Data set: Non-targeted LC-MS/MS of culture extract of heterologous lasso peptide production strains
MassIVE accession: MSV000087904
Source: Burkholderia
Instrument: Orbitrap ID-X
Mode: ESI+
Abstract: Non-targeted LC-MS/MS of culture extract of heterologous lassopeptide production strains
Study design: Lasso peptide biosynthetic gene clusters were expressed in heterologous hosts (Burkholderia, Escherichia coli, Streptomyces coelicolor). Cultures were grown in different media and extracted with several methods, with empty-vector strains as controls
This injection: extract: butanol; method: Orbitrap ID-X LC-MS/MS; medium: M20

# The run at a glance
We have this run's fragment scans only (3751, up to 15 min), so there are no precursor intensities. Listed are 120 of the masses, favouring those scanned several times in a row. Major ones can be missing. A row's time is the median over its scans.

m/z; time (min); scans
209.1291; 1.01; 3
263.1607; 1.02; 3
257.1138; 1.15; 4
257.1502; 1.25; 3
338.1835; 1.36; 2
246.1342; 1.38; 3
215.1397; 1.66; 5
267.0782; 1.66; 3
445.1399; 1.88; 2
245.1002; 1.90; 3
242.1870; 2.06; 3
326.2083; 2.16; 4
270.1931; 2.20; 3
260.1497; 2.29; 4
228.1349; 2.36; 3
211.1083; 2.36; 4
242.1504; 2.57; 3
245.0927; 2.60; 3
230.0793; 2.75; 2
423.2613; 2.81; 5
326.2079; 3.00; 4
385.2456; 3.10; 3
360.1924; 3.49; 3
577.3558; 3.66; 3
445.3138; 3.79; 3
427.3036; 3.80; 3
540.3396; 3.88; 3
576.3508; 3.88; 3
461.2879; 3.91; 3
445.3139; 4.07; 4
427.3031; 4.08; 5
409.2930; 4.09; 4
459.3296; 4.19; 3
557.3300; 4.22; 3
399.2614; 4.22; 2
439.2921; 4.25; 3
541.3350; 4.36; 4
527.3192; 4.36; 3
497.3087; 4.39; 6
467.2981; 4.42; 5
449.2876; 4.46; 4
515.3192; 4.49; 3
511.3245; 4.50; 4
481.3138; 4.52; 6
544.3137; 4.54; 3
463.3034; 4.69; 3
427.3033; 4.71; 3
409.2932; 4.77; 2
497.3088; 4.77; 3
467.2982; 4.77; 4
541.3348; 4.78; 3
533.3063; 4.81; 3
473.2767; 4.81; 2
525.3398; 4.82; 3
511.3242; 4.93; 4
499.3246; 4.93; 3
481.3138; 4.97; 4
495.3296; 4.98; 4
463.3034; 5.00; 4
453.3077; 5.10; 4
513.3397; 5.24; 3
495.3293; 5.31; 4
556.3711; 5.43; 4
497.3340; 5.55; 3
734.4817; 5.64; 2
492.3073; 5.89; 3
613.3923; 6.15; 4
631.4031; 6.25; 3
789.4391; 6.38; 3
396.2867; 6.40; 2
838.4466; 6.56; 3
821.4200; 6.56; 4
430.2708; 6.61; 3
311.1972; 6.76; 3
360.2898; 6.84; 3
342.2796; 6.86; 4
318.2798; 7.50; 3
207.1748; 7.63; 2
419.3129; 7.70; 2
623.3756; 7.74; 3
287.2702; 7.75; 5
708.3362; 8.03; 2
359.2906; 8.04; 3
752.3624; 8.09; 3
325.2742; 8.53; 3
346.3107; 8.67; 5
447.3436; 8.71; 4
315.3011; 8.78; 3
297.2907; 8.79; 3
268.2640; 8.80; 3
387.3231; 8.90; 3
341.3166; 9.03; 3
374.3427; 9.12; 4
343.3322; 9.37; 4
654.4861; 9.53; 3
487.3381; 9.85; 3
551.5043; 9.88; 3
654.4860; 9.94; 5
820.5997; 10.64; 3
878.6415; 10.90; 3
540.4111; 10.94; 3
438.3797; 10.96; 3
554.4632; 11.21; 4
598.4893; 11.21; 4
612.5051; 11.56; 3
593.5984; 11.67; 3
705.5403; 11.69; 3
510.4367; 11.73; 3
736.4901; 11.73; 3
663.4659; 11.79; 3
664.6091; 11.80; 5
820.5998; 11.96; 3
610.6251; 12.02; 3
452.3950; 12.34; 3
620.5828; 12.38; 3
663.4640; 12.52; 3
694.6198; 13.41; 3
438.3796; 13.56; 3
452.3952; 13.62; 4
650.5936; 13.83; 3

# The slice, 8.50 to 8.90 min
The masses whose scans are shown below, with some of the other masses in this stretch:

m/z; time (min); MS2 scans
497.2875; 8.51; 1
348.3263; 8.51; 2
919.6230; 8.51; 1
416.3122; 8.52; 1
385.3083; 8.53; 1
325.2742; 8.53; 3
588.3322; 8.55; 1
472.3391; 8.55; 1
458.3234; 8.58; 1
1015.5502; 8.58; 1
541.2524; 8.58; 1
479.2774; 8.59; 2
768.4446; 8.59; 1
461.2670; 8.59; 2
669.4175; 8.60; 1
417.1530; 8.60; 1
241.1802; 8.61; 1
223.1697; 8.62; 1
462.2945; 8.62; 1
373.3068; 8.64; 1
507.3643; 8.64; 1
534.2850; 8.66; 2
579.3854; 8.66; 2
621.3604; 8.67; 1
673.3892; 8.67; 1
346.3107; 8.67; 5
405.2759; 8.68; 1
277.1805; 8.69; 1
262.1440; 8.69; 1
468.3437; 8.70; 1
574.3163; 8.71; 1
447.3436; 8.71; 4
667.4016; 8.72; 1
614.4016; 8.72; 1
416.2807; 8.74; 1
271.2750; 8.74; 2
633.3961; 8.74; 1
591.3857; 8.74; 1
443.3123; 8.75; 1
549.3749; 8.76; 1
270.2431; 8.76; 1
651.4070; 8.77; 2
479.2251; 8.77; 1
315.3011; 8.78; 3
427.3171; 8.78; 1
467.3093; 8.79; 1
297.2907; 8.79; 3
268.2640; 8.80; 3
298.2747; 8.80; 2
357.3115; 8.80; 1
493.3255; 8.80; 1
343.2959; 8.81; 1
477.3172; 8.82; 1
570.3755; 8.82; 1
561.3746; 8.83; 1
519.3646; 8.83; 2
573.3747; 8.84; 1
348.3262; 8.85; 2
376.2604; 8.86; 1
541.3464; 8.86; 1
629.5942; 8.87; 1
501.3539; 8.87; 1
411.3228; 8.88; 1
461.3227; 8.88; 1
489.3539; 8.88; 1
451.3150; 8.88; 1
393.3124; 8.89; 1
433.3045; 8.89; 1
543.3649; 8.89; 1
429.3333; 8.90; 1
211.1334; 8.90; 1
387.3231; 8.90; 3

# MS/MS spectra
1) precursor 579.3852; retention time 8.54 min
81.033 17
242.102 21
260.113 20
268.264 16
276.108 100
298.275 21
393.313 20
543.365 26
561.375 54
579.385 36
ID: Mass differences fit H2O to 561.375, 2 H2O to 543.365. No confident formula. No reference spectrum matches.

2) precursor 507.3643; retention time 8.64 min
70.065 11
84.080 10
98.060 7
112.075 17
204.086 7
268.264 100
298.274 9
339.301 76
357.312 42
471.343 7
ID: Fragments with one fitting formula: 84.080 C5H10N+, 70.065 C4H8N+. Formula candidates: C25H51N2O8+, score 0.57. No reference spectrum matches.

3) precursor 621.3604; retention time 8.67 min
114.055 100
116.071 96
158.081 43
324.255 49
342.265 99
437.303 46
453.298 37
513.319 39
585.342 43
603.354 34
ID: Fragments with one fitting formula: 158.081 C7H12NO3+, 116.071 C5H10NO2+, 114.055 C5H8NO2+. No confident formula. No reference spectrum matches.

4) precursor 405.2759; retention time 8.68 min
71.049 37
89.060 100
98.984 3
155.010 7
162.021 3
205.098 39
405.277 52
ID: Fragments with one fitting formula: 89.060 C4H9O2+, 71.049 C4H7O+. Commonly read as 89.060 (polyethylene glycol unit), though other structures fit. Formula candidates: C23H37N2O4+, score 0.69. Top candidate: [M+H]+ of C23H36N2O4. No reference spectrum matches.

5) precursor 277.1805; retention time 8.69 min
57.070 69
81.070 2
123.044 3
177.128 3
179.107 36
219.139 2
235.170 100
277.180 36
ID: Ion formula C17H25O3+; adduct and structure open. Estimated probability 0.99.

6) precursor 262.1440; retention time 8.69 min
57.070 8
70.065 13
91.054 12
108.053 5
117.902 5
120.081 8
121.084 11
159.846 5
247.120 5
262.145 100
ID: Ion formula probably C15H20NO3+. Estimated probability 0.68.

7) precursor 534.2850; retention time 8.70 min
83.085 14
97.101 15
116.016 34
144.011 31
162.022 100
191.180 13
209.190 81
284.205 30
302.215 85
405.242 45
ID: Ion C24H44N3O8S+, likely [M+H]+ of C24H43N3O8S; structure open. Estimated probability 0.98. Likely class: Carboxylic acids and derivatives.
Structure candidates for C24H43N3O8S [M+H]+, most likely first:
  0.13 CCCCCCCCCCCC(CC(=O)O)SCC(NC(=O)CCC(N)C(=O)O)C(=O)NCC(=O)O (in silico)
  0.06 CCCCCCCCCCC(O)C(CC=O)SCC(NC(=O)CCC(N)C(=O)O)C(=O)NCC(=O)O
  0.81 something else

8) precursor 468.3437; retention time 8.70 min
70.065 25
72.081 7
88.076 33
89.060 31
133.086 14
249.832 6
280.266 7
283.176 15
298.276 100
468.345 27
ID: Ion formula probably C25H46N3O5+. Another ion of the same compound would help confirm this.

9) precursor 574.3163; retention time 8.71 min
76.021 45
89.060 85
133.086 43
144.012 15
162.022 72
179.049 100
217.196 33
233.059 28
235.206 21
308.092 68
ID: Fragments with one fitting formula: 133.086 C6H13O3+, 89.060 C4H9O2+. Commonly read as 133.086 (polyethylene glycol unit), 89.060 (polyethylene glycol unit), though other structures fit. Formula candidates: C27H48N3O8S+, score 0.42. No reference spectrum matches.

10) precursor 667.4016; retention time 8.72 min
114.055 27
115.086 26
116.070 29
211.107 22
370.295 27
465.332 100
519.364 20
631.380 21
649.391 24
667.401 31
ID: Mass differences fit H2O to 649.391, 2 H2O to 631.380. Fragments with one fitting formula: 116.070 C5H10NO2+, 115.086 C5H11N2O+, 114.055 C5H8NO2+. No confident formula. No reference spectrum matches.

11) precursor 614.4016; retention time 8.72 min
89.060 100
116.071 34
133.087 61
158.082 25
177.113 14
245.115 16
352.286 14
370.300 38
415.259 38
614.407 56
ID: Fragments with one fitting formula: 116.071 C5H10NO2+, 89.060 C4H9O2+. Commonly read as 89.060 (polyethylene glycol unit), though other structures fit. No confident formula. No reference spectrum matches.

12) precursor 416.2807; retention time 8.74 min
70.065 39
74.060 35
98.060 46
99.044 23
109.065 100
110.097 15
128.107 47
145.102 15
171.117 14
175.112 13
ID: Tentatively CC(C=CC1CC2(CCO1)OC2C)=CCC1OC(C)C(NC(=O)C=CC(C)O)CC1C or a related isomer (C25H39NO5, [M+H-H2O]+). Estimated probability 0.50.

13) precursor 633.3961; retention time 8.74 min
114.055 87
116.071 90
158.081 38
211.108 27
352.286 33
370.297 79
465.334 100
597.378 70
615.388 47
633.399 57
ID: Fragments with one fitting formula: 158.081 C7H12NO3+, 116.071 C5H10NO2+, 114.055 C5H8NO2+. No confident formula. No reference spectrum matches.

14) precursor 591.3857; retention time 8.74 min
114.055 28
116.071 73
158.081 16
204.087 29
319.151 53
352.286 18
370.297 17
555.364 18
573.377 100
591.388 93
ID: Best formula C29H54N2O10 as [M+H]+; not identified further.

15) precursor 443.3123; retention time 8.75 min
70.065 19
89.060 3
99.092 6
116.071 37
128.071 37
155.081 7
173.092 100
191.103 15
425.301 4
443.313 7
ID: Ion C23H43N2O6+, likely [M+H]+ of C23H42N2O6; structure open. Estimated probability 0.98. Likely class: Carboxylic acids and derivatives.

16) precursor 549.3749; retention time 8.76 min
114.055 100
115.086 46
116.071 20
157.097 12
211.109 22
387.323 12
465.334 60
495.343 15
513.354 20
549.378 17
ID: Mass differences fit 2 H2O to 513.354, 3 H2O to 495.343. Fragments with one fitting formula: 157.097 C7H13N2O2+, 116.071 C5H10NO2+, 115.086 C5H11N2O+, 114.055 C5H8NO2+. Formula candidates: C27H53N2O9+, score 0.59. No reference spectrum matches.

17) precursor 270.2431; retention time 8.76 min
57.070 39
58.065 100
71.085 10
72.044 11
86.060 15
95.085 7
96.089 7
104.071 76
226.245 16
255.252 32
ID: Ion C16H32NO2+, likely [M+H]+ of C16H31NO2; structure open. Estimated probability 0.84.

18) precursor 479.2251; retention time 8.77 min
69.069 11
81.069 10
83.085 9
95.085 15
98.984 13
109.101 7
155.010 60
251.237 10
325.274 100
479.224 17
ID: Fragments with one fitting formula: 109.101 C8H13+, 95.085 C7H11+, 83.085 C6H11+, 81.069 C6H9+, 69.069 C5H9+. No confident formula. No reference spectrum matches.

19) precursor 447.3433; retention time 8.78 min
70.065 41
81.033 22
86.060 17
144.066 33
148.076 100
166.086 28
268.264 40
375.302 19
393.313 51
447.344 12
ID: Ion C23H47N2O6+, likely [M+H]+ of C23H46N2O6; structure open. Estimated probability 0.96.

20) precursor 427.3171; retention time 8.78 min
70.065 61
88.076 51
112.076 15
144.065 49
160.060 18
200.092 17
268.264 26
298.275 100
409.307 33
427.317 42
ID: Ion formula probably C23H43N2O5+. Estimated probability 0.86.

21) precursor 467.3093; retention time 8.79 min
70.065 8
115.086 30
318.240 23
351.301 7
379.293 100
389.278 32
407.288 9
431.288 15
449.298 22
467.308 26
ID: Mass differences fit H2O to 449.298, 2 H2O to 431.288. Fragments with one fitting formula: 115.086 C5H11N2O+, 70.065 C4H8N+. Formula candidates: C21H39N8O4+, score 0.18. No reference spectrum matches.

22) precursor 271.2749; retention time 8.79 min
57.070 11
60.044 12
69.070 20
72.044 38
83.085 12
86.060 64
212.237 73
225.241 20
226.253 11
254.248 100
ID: Ion formula C16H35N2O+; adduct and structure open. Estimated probability 0.97.

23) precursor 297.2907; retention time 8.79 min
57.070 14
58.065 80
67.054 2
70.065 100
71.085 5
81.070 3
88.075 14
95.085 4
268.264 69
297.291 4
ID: Ion formula C18H37N2O+; adduct and structure open. Estimated probability 1.00.

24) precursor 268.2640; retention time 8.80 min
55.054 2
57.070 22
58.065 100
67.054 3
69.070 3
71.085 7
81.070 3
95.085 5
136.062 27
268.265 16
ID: Ion C17H34NO+, likely [M+H]+ of C17H33NO; structure open. Estimated probability 0.78.
Structure candidates for C17H33NO [M+H]+, most likely first:
  0.08 CCCCCCCCCCCCCC(=O)NC1CC1 (in silico)
  0.03 C=CN(C)C(=O)CCCCCCCCCCCCC (in silico)
  0.89 something else

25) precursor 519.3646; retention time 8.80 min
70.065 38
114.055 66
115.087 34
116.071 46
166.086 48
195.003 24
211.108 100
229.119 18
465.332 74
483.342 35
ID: Mass differences fit 2 H2O to 483.342, 3 H2O to 465.332. Ion C26H51N2O8+, likely [M+H]+ of C26H50N2O8; structure open. Estimated probability 0.86.

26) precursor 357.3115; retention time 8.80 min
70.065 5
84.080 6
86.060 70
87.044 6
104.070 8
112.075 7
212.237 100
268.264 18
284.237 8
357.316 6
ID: Ion C20H41N2O3+, likely [M+H]+ of C20H40N2O3; structure open. Estimated probability 0.75. Likely class: Carboxylic acids and derivatives.

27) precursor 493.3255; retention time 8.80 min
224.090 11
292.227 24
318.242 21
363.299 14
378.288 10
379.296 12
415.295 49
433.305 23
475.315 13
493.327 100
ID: Mass differences fit H2O to 475.315, C2H4O2 to 433.305. Ion C25H46N2NaO6+, likely [M+Na]+ of C25H46N2O6; structure open. Estimated probability 0.73. Likely class: Organooxygen compounds.

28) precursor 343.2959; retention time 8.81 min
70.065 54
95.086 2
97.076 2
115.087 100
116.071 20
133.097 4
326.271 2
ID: Formula C19H38N2O3, ion [M+H]+. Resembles Ornithine-C14:0 (C(CCCCCCCCCCC)CC(=O)NC(CCCN)C(=O)O) but not peak for peak; possibly an isomer. Chain isomers are possible.

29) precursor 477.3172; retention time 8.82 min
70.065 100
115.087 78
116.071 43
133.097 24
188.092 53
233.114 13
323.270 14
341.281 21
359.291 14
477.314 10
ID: Fragments with one fitting formula: 133.097 C5H13N2O2+, 116.071 C5H10NO2+, 115.087 C5H11N2O+, 70.065 C4H8N+. Commonly read as 70.065 (proline immonium), though other structures fit. Formula candidates: C23H45N2O8+, score 0.29. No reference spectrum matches.

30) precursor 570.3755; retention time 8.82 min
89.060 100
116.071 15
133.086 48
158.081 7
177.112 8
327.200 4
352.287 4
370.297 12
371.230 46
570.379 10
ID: Ion formula probably C29H52N3O8+. Another ion of the same compound would help confirm this. Estimated probability 0.62.

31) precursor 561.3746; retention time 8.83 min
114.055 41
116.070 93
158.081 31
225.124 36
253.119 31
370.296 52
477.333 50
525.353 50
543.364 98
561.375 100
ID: Mass differences fit H2O to 543.364, 2 H2O to 525.353. Fragments with one fitting formula: 158.081 C7H12NO3+, 116.070 C5H10NO2+, 114.055 C5H8NO2+. Formula candidates: C28H53N2O9+, score 0.77. Top candidate: [M+H]+ of C28H52N2O9. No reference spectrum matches.

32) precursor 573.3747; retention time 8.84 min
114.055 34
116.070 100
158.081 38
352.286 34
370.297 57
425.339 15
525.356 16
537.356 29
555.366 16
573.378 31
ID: Fragments with one fitting formula: 158.081 C7H12NO3+, 116.070 C5H10NO2+, 114.055 C5H8NO2+. Formula candidates: C29H53N2O9+, score 0.65. Top candidate: [M+H]+ of C29H52N2O9. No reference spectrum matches.

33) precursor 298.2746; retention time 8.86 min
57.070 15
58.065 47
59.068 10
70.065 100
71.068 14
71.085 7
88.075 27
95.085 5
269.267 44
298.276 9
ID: Ion formula C18H36NO2+; adduct and structure open. Estimated probability 0.99.

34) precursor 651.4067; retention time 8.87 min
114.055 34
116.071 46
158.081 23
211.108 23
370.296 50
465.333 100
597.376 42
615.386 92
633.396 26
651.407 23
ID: Mass differences fit H2O to 633.396, 2 H2O to 615.386, 3 H2O to 597.376. Fragments with one fitting formula: 158.081 C7H12NO3+, 116.071 C5H10NO2+, 114.055 C5H8NO2+. No confident formula. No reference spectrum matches.

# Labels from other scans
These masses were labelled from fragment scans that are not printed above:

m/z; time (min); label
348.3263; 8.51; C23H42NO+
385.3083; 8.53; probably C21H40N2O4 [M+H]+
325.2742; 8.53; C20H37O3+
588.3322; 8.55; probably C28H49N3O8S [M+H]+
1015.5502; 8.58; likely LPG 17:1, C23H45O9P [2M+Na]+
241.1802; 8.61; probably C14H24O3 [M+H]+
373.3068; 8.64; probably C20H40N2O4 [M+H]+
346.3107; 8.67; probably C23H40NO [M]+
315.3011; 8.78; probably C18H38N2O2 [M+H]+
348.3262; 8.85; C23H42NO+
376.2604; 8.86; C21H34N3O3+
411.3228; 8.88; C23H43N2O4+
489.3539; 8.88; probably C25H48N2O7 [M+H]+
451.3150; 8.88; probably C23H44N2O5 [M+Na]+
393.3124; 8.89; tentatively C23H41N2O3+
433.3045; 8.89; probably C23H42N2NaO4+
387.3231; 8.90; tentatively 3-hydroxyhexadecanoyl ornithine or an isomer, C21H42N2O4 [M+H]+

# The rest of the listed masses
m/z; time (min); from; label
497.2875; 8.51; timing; probably [M+H]+ of the molecule that gives 1015.5502 (likely LPG 17:1)
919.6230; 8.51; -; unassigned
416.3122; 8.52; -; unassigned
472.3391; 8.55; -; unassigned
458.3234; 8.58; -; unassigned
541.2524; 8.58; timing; probably [M+2Na-H]+ of the molecule that gives 1015.5502 (likely LPG 17:1)
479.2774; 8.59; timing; probably [M+H-H2O]+ of the molecule that gives 1015.5502 (likely LPG 17:1)
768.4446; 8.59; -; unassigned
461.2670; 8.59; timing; probably [M+H-2H2O]+ of the molecule that gives 1015.5502 (likely LPG 17:1)
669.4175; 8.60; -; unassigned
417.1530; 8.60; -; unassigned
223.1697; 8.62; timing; probably [M+H-H2O]+ of the molecule that gives 241.1802 (C14H24O3)
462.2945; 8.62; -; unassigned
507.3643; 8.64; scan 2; unassigned
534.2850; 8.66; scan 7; probably C24H43N3O8S [M+H]+
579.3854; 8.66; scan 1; unassigned
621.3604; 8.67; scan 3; unassigned
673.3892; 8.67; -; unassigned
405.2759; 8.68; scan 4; unassigned
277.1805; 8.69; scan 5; C17H25O3+
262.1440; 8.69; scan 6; tentatively C15H20NO3+
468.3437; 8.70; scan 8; tentatively C25H46N3O5+
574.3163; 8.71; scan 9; unassigned
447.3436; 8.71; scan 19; probably C23H46N2O6 [M+H]+
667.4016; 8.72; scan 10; unassigned
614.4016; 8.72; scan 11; unassigned
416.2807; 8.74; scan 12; tentatively CC(C=CC1CC2(CCO1)OC2C)=CCC1OC(C)C(NC(=O)C=CC(C)O)CC1C or an isomer, C25H39NO5 [M+H-H2O]+
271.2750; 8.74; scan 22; C16H35N2O+
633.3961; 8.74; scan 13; unassigned
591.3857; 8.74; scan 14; probably C29H54N2O10 [M+H]+
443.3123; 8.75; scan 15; probably C23H42N2O6 [M+H]+
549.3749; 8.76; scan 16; unassigned
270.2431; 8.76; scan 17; probably C16H31NO2 [M+H]+
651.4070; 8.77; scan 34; unassigned
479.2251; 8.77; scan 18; unassigned
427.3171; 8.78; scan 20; tentatively C23H43N2O5+
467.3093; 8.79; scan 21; unassigned
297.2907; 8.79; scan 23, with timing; probably [M+H-H2O]+ of the molecule that gives 315.3011 (C18H38N2O2)
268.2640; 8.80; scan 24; probably C17H33NO [M+H]+
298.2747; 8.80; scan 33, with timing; probably [M+H-NH3]+ of the molecule that gives 315.3011 (C18H38N2O2)
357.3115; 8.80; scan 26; probably C20H40N2O3 [M+H]+
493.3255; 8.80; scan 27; probably C25H46N2O6 [M+Na]+
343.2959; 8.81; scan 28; tentatively Ornithine-C14:0 or an isomer, C19H38N2O3 [M+H]+
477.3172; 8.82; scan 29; unassigned
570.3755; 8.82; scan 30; tentatively C29H52N3O8+
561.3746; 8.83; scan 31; unassigned
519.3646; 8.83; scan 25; probably C26H50N2O8 [M+H]+
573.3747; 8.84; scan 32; unassigned
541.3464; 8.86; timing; probably [M+Na]+ of the molecule that gives 519.3646 (C26H50N2O8)
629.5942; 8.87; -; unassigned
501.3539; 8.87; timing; probably [M+H-H2O]+ of the molecule that gives 519.3646 (C26H50N2O8)
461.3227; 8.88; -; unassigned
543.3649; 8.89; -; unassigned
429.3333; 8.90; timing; probably [M+H]+ of the molecule that gives 451.3150 (C23H44N2O5)
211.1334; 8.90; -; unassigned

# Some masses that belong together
- At 8.58 min, 5 masses probably come from one molecule, likely LPG 17:1 (C23H45O9P): 1015.5502 [2M+Na]+, 497.2875 [M+H]+, 479.2774 [M+H-H2O]+, 461.2670 [M+H-2H2O]+ and 541.2524 [M+2Na-H]+.
- At 8.61 min, 2 masses probably come from one molecule, C14H24O3: 241.1802 [M+H]+ and 223.1697 [M+H-H2O]+.
- At 8.78 min, 3 masses probably come from one molecule, C18H38N2O2: 315.3011 [M+H]+, 297.2907 [M+H-H2O]+ and 298.2747 [M+H-NH3]+.
- At 8.83 min, 3 masses probably come from one molecule, C26H50N2O8: 519.3646 [M+H]+, 541.3464 [M+Na]+ and 501.3539 [M+H-H2O]+.
- At 8.88 min, 2 masses probably come from one molecule, C23H44N2O5: 451.3150 [M+Na]+ and 429.3333 [M+H]+.